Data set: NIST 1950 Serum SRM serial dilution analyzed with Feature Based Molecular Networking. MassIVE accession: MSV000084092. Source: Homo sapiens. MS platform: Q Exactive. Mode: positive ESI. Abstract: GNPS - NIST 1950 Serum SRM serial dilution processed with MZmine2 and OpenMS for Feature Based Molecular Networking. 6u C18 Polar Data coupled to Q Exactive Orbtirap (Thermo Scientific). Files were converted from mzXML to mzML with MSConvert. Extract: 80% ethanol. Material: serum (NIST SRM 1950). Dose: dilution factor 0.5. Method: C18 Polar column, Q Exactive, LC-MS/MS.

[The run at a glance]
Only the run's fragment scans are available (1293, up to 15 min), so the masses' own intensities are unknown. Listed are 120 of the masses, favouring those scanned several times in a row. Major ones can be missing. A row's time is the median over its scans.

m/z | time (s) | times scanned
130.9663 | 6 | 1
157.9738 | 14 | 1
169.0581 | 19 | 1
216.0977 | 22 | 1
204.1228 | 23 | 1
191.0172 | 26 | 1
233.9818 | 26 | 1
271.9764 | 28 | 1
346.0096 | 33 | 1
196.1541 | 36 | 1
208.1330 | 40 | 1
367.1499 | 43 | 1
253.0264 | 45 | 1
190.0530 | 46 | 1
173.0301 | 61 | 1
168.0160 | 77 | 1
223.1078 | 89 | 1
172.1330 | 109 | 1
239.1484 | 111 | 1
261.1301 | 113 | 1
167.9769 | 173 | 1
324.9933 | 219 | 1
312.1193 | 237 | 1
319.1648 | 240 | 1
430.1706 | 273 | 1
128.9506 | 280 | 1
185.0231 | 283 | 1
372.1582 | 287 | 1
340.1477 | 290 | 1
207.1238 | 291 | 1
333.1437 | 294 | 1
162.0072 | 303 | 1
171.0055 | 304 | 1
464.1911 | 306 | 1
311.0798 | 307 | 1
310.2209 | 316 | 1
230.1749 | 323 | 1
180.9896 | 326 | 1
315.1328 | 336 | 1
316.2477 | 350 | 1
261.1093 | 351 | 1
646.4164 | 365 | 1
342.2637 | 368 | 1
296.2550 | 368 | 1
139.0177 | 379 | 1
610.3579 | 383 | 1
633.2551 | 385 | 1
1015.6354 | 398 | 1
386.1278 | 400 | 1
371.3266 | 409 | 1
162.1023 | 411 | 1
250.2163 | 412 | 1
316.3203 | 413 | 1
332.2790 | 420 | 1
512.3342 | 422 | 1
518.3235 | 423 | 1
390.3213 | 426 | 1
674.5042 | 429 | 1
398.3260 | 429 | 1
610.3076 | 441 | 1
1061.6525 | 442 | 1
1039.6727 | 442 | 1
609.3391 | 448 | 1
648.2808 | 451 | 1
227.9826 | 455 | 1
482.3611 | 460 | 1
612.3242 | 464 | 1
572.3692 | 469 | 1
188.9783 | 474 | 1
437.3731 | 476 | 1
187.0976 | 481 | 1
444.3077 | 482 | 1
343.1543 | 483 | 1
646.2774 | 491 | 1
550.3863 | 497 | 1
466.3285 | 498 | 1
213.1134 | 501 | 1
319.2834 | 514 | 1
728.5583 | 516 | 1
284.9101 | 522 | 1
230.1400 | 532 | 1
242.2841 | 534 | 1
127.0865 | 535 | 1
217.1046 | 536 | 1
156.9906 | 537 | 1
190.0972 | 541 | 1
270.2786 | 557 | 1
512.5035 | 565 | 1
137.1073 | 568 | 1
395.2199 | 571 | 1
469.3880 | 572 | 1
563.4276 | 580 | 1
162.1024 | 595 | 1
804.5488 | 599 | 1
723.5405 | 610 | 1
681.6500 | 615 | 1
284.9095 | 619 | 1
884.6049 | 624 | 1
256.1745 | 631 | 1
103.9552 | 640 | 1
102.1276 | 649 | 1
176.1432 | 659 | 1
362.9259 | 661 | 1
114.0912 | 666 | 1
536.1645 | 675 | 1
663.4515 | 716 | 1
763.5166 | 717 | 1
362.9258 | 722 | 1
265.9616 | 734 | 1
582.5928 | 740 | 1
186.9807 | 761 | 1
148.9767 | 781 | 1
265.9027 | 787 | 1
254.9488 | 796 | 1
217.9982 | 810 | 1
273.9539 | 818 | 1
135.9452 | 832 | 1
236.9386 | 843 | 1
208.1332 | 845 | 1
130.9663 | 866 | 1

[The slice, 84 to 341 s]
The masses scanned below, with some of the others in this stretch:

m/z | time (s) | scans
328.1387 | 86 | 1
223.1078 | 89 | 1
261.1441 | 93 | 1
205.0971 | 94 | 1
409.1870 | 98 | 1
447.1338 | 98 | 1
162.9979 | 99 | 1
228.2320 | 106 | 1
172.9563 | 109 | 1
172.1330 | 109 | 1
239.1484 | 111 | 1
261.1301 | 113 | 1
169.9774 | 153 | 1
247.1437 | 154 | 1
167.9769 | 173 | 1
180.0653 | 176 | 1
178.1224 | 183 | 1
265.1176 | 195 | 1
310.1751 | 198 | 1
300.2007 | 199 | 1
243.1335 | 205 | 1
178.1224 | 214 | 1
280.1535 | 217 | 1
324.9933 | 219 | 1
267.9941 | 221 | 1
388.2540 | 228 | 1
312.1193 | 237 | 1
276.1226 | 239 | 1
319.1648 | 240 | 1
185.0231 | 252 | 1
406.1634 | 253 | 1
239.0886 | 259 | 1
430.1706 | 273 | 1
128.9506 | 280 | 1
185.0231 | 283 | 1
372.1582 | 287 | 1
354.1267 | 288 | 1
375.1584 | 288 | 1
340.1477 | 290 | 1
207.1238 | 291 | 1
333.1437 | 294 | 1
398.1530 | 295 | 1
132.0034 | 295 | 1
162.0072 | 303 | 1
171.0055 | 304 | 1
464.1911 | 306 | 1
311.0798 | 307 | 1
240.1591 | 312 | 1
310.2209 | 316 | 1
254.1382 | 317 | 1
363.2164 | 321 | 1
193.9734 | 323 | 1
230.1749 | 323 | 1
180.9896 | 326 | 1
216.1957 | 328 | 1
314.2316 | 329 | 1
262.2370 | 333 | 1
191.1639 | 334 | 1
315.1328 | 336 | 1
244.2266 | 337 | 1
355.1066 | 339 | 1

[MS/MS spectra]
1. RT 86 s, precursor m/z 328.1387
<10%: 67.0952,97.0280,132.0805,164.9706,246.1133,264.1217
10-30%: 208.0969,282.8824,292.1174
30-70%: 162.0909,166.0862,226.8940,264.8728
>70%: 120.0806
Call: C15H22NO7+; most likely C15H21NO7 as [M+H]+. No structure assigned. Class: Carboxylic acids and derivatives.
Candidates for C15H21NO7 [M+H]+, with the chance of each: 0.20 O=C(O)C(Cc1ccccc1)NC1OC(CO)C(O)C(O)C1O (in silico); 0.80 not listed
Assigned peaks: 97.0280 = C5H5O2+; 120.0806 = C8H10N+; 132.0805 = C9H10N+ loss of C6H12O7; 162.0909 = C10H12NO+ loss of C5H10O6; 166.0862 = C9H12NO2+ loss of C6H10O5; 208.0969 = C11H14NO3+ loss of C4H8O4; 246.1133 = C14H16NO3+; 292.1174 = C15H18NO5+ loss of 2 H2O

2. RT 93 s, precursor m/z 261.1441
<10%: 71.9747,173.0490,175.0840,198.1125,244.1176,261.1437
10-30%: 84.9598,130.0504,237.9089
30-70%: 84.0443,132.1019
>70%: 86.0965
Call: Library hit: gamma-Glutamylleucine; C11H20N2O5; [M+H]+; CC(C)CC(NC(=O)CCC(N)C(=O)O)C(=O)O. Stereochemistry is not determined. Belongs to Carboxylic acids and derivatives.
Assigned peaks: 84.0443 = C4H6NO+ loss of C7H15NO4; 86.0965 = C5H12N+ loss of C6H9NO5; 130.0504 = C5H8NO3+ loss of C6H13NO2; 132.1019 = C6H14NO2+ loss of C5H7NO3; 198.1125 = C10H16NO3+ loss of CH5NO2; 244.1176 = C11H18NO5+ loss of NH3; 261.1437 = precursor

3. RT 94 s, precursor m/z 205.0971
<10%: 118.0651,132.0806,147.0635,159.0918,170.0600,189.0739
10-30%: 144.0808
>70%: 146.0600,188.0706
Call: [M+H]+ of Tryptophan (C11H12N2O2); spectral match. NC(Cc1c[nH]c2ccccc12)C(=O)O Could also be O=C(O)CNCc1c[nH]c2ccccc12. Belongs to Indoles and derivatives.
Assigned peaks: 118.0651 = C8H8N+ loss of C3H5NO2; 132.0806 = C9H10N+ loss of C2H3NO2; 144.0808 = C10H10N+ loss of CH3NO2; 146.0600 = C9H8NO+ loss of C2H5NO; 159.0918 = C10H11N2+ loss of CH2O2; 170.0600 = C11H8NO+ loss of H2O + NH3; 188.0706 = C11H10NO2+ loss of NH3

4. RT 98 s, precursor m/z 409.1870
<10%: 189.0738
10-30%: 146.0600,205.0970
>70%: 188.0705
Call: Comes out with scan 3, and together they fit one molecule, C11H12N2O2, as [M+H]+ there and [2M+H]+ here. The ion is then C22H25N4O4+.
Assigned peaks: 146.0600 = C9H8NO+; 188.0705 = C11H10NO2+; 205.0970 = C11H13N2O2+

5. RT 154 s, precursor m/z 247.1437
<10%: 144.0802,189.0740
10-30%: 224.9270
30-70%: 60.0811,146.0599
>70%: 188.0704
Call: Putatively Hypaphorine (C14H18N2O2, [M+H]+): c1ccc2c(CC(C(=O)[O-])[N+](C)(C)C)c[nH]c2c1. Compound class: Organic acids and derivatives / Carboxylic acids and derivatives.
Assigned peaks: 60.0811 = C3H10N+ protonated trimethylamine; 144.0802 = C10H10N+ loss of C4H9NO2; 146.0599 = C9H8NO+ loss of C5H11NO; 188.0704 = C11H10NO2+ loss of C3H9N

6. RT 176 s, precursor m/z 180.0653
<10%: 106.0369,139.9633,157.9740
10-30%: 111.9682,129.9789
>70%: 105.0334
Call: Composition C9H10NO3+; not identified further. Class: Benzene and substituted derivatives.
Assigned peaks: 105.0334 = C7H5O+ loss of C2H5NO2

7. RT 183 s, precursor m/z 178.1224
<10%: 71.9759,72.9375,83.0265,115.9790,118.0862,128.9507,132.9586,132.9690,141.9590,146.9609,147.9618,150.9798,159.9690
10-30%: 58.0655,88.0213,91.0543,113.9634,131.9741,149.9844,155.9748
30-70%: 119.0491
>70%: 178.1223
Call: Composition C11H16NO+; not identified further.
Assigned peaks: 58.0655 = C3H8N+ loss of C8H8O; 91.0543 = C7H7+ loss of C4H9NO; 119.0491 = C8H7O+ loss of C3H9N; 178.1223 = precursor

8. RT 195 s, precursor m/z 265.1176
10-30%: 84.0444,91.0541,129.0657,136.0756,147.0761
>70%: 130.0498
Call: Phenylacetylglutamine, C13H16N2O4, [M+H]+, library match (level 2). SMILES NC(=O)CCC(NC(=O)Cc1ccccc1)C(=O)O. Compound class: Organic acids and derivatives / Carboxylic acids and derivatives.
Assigned peaks: 84.0444 = C4H6NO+ loss of C9H11NO3; 91.0541 = C7H7+ benzyl/tropylium; 129.0657 = C5H9N2O2+ loss of C8H8O2; 130.0498 = C5H8NO3+ from *C(CCC(N)=O)C(=O)O; 136.0756 = C8H10NO+ from *NC(=O)Cc1ccccc1; 147.0761 = C5H11N2O3+ from *NC(CCC(N)=O)C(=O)O

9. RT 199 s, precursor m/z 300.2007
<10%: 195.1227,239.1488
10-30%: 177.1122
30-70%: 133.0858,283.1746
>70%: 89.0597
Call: [M+NH4]+ of C12H26O7: Hexaethylene glycol, OCCOCCOCCOCCOCCOCCO. Class: Organooxygen compounds.
Candidates for C12H26O7 [M+NH4]+, with the chance of each: 0.95 Hexaethylene glycol, OCCOCCOCCOCCOCCOCCO; 0.05 not listed
Assigned peaks: 89.0597 = C4H9O2+ from *CCOCCO; 133.0858 = C6H13O3+ from *CCOCCOCCO; 239.1488 = C10H23O6+ from *OCCOCCOCCOCCOCCO; 283.1746 = C12H27O7+ loss of NH3

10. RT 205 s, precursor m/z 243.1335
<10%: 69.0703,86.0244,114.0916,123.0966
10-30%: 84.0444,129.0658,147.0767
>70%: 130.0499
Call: C11H19N2O4+; most likely C11H18N2O4 as [M+H]+. No structure assigned. Class: Carboxylic acids and derivatives.
Assigned peaks: 69.0703 = C5H9+ loss of C6H10N2O4; 84.0444 = C4H6NO+ loss of C7H13NO3; 86.0244 = C3H4NO2+ loss of C8H15NO2; 114.0916 = C6H12NO+ loss of C5H7NO3; 129.0658 = C5H9N2O2+ loss of C6H10O2; 130.0499 = C5H8NO3+ loss of C6H11NO; 147.0767 = C5H11N2O3+ loss of C6H8O

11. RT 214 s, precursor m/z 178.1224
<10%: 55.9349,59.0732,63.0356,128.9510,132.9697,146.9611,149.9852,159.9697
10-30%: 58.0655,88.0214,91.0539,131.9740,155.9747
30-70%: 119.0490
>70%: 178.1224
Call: Composition C11H16NO+; not identified further.
Candidates for C11H16NO [M]+, with the chance of each: 0.23 trimethyl(phenacyl)azanium, C[N+](C)(C)CC(=O)c1ccccc1; 0.18 (3-formylphenyl)methyl-trimethylazanium, C[N+](C)(C)Cc1cccc(C=O)c1; 0.17 (2-formylphenyl)methyl-trimethylazanium, C[N+](C)(C)Cc1ccccc1C=O; 0.04 (4-formylphenyl)methyl-trimethylazanium, C[N+](C)(C)Cc1ccc(C=O)cc1; 0.38 not listed
Assigned peaks: 58.0655 = C3H8N+ loss of C8H8O; 91.0539 = C7H7+ loss of C4H9NO; 119.0490 = C8H7O+ loss of C3H9N; 178.1224 = precursor

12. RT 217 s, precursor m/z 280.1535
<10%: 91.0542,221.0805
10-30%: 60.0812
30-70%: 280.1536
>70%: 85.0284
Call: Composition C15H22NO4+; not identified further. Class: Fatty Acyls.
Assigned peaks: 60.0812 = C3H10N+; 85.0284 = C4H5O2+ loss of C11H17NO2; 221.0805 = C12H13O4+ loss of C3H9N; 280.1536 = precursor

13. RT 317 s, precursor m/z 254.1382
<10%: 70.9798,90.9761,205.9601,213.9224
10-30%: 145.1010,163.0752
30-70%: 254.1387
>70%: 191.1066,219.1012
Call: [M+NH4]+ of C13H16O4: Ibuprofen carboxy acid, CC(Cc1ccc(C(C)C(=O)O)cc1)C(=O)O. Class: Phenylpropanoic acids.
Candidates for C13H16O4 [M+NH4]+, with the chance of each: 0.90 Ibuprofen carboxy acid, CC(Cc1ccc(C(C)C(=O)O)cc1)C(=O)O; 0.10 not listed
Assigned peaks: 145.1010 = C11H13+ loss of C2H7NO4; 163.0752 = C10H11O2+ loss of C3H9NO2; 191.1066 = C12H15O2+ loss of CH5NO2; 219.1012 = C13H15O3+ loss of H2O + NH3; 254.1387 = precursor

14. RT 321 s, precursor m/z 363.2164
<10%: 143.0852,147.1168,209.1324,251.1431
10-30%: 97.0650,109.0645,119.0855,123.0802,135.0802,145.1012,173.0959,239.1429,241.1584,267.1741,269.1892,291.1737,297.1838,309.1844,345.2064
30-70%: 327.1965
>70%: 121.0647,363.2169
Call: Neutral formula C21H30O5 ([M+H]+); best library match Hydrocortisone, SMILES C12(C)CC(O)C3C(CCC4=CC(=O)CCC43C)C1CCC2(O)C(=O)CO. Class: Lipids and lipid-like molecules > Steroids and steroid derivatives.
Assigned peaks: 97.0650 = C6H9O+; 109.0645 = C7H9O+; 119.0855 = C9H11+; 121.0647 = C8H9O+; 123.0802 = C8H11O+; 135.0802 = C9H11O+; 143.0852 = C11H11+; 145.1012 = C11H13+; 147.1168 = C11H15+; 173.0959 = C12H13O+ loss of C9H18O4; 241.1584 = C17H21O+ loss of C4H10O4; 251.1431 = C18H19O+; 267.1741 = C19H23O+; 269.1892 = C19H25O+ loss of C2H6O4; 291.1737 = C21H23O+; 297.1838 = C20H25O2+; 309.1844 = C21H25O2+ loss of 3 H2O; 327.1965 = C21H27O3+ loss of 2 H2O; 345.2064 = C21H29O4+ loss of H2O; 363.2169 = precursor

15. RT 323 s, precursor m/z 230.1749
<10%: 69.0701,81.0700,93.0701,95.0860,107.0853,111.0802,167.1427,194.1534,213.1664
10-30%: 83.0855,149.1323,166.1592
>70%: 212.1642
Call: C12H24NO3+; most likely C12H23NO3 as [M+H]+. No structure assigned. Class: Fatty Acyls.
Candidates for C12H23NO3 [M+H]+, with the chance of each: 0.21 12-amino-12-oxododecanoic acid, NC(=O)CCCCCCCCCCC(=O)O (in silico); 0.79 not listed
Assigned peaks: 69.0701 = C5H9+ loss of C7H15NO3; 81.0700 = C6H9+ loss of C6H15NO3; 83.0855 = C6H11+ loss of C6H13NO3; 93.0701 = C7H9+; 111.0802 = C7H11O+ loss of C5H13NO2; 149.1323 = C11H17+; 166.1592 = C11H20N+ loss of CH2O2 + H2O; 167.1427 = C11H19O+ loss of CH5NO2; 212.1642 = C12H22NO2+ loss of H2O

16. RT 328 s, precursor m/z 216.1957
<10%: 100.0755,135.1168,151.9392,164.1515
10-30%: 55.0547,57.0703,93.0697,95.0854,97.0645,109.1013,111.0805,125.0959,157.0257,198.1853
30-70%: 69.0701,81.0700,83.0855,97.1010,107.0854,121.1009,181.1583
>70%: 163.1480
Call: Composition C12H26NO2+; not identified further.
Assigned peaks: 55.0547 = C4H7+ loss of C8H19NO2; 57.0703 = C4H9+ loss of C8H17NO2; 69.0701 = C5H9+ loss of C7H17NO2; 81.0700 = C6H9+; 83.0855 = C6H11+ loss of C6H15NO2; 93.0697 = C7H9+; 95.0854 = C7H11+; 97.0645 = C6H9O+; 97.1010 = C7H13+ loss of C5H13NO2; 100.0755 = C5H10NO+ loss of C7H16O; 107.0854 = C8H11+; 109.1013 = C8H13+; 111.0805 = C7H11O+; 121.1009 = C9H13+; 135.1168 = C10H15+; 163.1480 = C12H19+ loss of 2 H2O + NH3; 181.1583 = C12H21O+ loss of H2O + NH3; 198.1853 = C12H24NO+ loss of H2O

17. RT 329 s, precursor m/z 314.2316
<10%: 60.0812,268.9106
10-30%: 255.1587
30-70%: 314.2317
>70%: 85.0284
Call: Lipid: CAR 10:1 (C17H31NO4, [M+H]+).
Assigned peaks: 60.0812 = C3H10N+; 85.0284 = C4H5O2+; 255.1587 = C14H23O4+ loss of C3H9N; 314.2317 = precursor

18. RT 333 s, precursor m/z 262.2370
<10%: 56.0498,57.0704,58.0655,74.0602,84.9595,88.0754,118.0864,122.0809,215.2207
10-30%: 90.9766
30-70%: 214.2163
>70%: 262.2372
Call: Composition C14H32NO3+; not identified further. Class: Organonitrogen compounds.
Candidates for C14H32NO3 [M]+, with the chance of each: 0.15 CCCCCCCCCC[N+](O)(CCO)CCO (in silico); 0.85 not listed
Assigned peaks: 56.0498 = C3H6N+; 58.0655 = C3H8N+; 74.0602 = C3H8NO+ loss of C11H24O2; 88.0754 = C4H10NO+ loss of C10H22O2; 118.0864 = C5H12NO2+ loss of C9H20O; 122.0809 = C4H12NO3+ loss of C10H20; 214.2163 = C13H28NO+ loss of CH4O2; 262.2372 = precursor

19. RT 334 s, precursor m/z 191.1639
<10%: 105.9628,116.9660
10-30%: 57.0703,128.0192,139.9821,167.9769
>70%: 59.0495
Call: C10H23O3+; most likely C10H22O3 as [M+H]+. No structure assigned. Class: Organooxygen compounds.
Candidates for C10H22O3 [M+H]+, with the chance of each: 0.21 1-(1-butoxypropan-2-yloxy)propan-2-ol, CCCCOCC(C)OCC(C)O; 0.05 3-(3-butoxypropoxy)propan-1-ol, CCCCOCCCOCCCO (in silico); 0.04 2-(2-butoxypropoxy)propan-1-ol, CCCCOC(C)COC(C)CO; 0.70 not listed
Assigned peaks: 57.0703 = C4H9+ loss of C6H14O3; 59.0495 = C3H7O+ loss of C7H16O2

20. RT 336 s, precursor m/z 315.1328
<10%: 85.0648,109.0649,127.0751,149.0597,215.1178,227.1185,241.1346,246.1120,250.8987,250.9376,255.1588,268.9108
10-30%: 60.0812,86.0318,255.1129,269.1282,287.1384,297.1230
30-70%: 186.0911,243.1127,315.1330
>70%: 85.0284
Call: Ion C17H19N2O4+; neutral C17H18N2O4, RDBE 10; structure open.
Assigned peaks: 60.0812 = C3H10N+; 85.0284 = C4H5O2+; 85.0648 = C5H9O+; 127.0751 = C7H11O2+ loss of C10H8N2O2; 149.0597 = C9H9O2+ loss of C8H10N2O2; 186.0911 = C12H12NO+ loss of C5H7NO3; 215.1178 = C13H15N2O+ loss of C4H4O3; 227.1185 = C14H15N2O+ loss of C3H4O3; 243.1127 = C14H15N2O2+ loss of C3H4O2; 246.1120 = C14H16NO3+ loss of C3H3NO; 255.1129 = C15H15N2O2+ loss of C2H4O2; 269.1282 = C16H17N2O2+ loss of CH2O2; 287.1384 = C16H19N2O3+ loss of CO; 297.1230 = C17H17N2O3+ loss of H2O; 315.1330 = precursor

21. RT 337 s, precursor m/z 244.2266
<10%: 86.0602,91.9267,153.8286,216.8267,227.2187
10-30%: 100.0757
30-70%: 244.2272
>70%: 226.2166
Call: C14H30NO2+; most likely C14H29NO2 as [M+H]+. No structure assigned.
Assigned peaks: 86.0602 = C4H8NO+ loss of C10H22O; 100.0757 = C5H10NO+ loss of C9H20O; 226.2166 = C14H28NO+ loss of H2O; 244.2272 = precursor

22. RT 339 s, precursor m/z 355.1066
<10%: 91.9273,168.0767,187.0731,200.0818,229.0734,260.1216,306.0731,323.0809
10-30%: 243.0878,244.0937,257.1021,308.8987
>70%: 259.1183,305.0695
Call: C14H19N4O5S+; most likely C14H18N4O5S as [M+H]+. No structure assigned.
Assigned peaks: 200.0818 = C11H10N3O+ loss of C3H9NO4S; 243.0878 = C12H11N4O2+; 257.1021 = C13H13N4O2+; 259.1183 = C13H15N4O2+ loss of CH4O3S; 305.0695 = C13H13N4O3S+; 323.0809 = C13H15N4O4S+ loss of CH4O

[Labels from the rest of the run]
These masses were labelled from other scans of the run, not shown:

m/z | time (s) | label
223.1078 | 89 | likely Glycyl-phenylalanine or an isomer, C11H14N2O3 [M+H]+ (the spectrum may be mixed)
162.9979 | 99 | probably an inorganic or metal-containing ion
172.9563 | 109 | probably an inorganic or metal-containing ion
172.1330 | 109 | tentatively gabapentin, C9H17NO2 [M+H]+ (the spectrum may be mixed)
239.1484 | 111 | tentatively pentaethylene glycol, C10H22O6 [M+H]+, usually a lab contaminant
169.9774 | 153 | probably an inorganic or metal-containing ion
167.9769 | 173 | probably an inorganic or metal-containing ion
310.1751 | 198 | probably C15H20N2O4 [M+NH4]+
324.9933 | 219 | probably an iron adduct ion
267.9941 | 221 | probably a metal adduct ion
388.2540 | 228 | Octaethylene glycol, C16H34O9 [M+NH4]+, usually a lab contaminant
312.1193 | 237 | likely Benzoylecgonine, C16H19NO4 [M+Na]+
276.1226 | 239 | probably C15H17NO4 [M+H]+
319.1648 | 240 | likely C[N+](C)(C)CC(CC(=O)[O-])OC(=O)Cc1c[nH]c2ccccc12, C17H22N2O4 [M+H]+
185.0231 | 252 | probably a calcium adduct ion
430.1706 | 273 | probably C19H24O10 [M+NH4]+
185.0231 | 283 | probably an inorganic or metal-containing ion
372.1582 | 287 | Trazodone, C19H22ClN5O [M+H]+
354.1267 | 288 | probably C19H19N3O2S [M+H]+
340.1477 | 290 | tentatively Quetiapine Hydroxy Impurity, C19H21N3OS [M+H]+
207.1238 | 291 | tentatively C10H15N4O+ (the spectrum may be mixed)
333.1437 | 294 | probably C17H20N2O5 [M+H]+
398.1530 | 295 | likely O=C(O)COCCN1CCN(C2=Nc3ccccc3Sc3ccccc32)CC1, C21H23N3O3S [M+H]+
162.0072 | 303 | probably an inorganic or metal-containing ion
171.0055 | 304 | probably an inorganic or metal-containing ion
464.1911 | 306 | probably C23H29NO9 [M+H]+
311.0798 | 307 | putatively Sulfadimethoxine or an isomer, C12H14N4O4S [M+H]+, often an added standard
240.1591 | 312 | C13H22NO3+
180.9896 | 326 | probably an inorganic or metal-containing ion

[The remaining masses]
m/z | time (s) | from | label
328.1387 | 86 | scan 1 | probably C15H21NO7 [M+H]+
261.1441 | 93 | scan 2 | putatively gamma-Glutamylleucine or an isomer, C11H20N2O5 [M+H]+
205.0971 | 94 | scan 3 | putatively Tryptophan or an isomer, C11H12N2O2 [M+H]+
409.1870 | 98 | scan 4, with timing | probably [2M+H]+ of the molecule that gives 205.0971 (putatively Tryptophan or an isomer)
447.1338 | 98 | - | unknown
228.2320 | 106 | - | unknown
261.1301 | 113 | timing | probably [M+Na]+ of the molecule that gives 239.1484 (tentatively pentaethylene glycol), usually a lab contaminant
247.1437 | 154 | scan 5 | putatively Hypaphorine, C14H18N2O2 [M+H]+
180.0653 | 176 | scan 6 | C9H10NO3+
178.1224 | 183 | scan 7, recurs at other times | C11H16NO+ (perhaps background, or a peak's tail)
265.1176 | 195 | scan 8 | putatively Phenylacetylglutamine, C13H16N2O4 [M+H]+
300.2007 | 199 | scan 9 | Hexaethylene glycol, C12H26O7 [M+NH4]+, usually a lab contaminant
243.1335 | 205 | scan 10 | probably C11H18N2O4 [M+H]+
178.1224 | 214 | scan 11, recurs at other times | C11H16NO+ (perhaps background, or a peak's tail)
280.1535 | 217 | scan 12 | C15H22NO4+
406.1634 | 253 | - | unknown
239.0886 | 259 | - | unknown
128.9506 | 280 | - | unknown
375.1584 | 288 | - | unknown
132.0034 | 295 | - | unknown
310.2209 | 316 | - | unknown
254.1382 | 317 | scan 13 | Ibuprofen carboxy acid, C13H16O4 [M+NH4]+
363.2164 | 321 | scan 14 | putatively Hydrocortisone, C21H30O5 [M+H]+
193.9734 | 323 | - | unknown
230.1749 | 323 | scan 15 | probably C12H23NO3 [M+H]+
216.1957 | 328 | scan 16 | C12H26NO2+
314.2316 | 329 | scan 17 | CAR 10:1, C17H31NO4 [M+H]+
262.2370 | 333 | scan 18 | C14H32NO3+
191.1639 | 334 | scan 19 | probably C10H22O3 [M+H]+
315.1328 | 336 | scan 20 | C17H19N2O4+
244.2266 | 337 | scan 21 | probably C14H29NO2 [M+H]+
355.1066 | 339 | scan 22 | probably C14H18N4O5S [M+H]+

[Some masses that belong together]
- At 94 s, 2 masses probably come from one molecule, putatively Tryptophan or an isomer (C11H12N2O2): 205.0971 [M+H]+ and 409.1870 [2M+H]+.
- At 111 s, 2 masses probably come from one molecule, tentatively pentaethylene glycol (C10H22O6), usually a lab contaminant: 239.1484 [M+H]+ and 261.1301 [M+Na]+.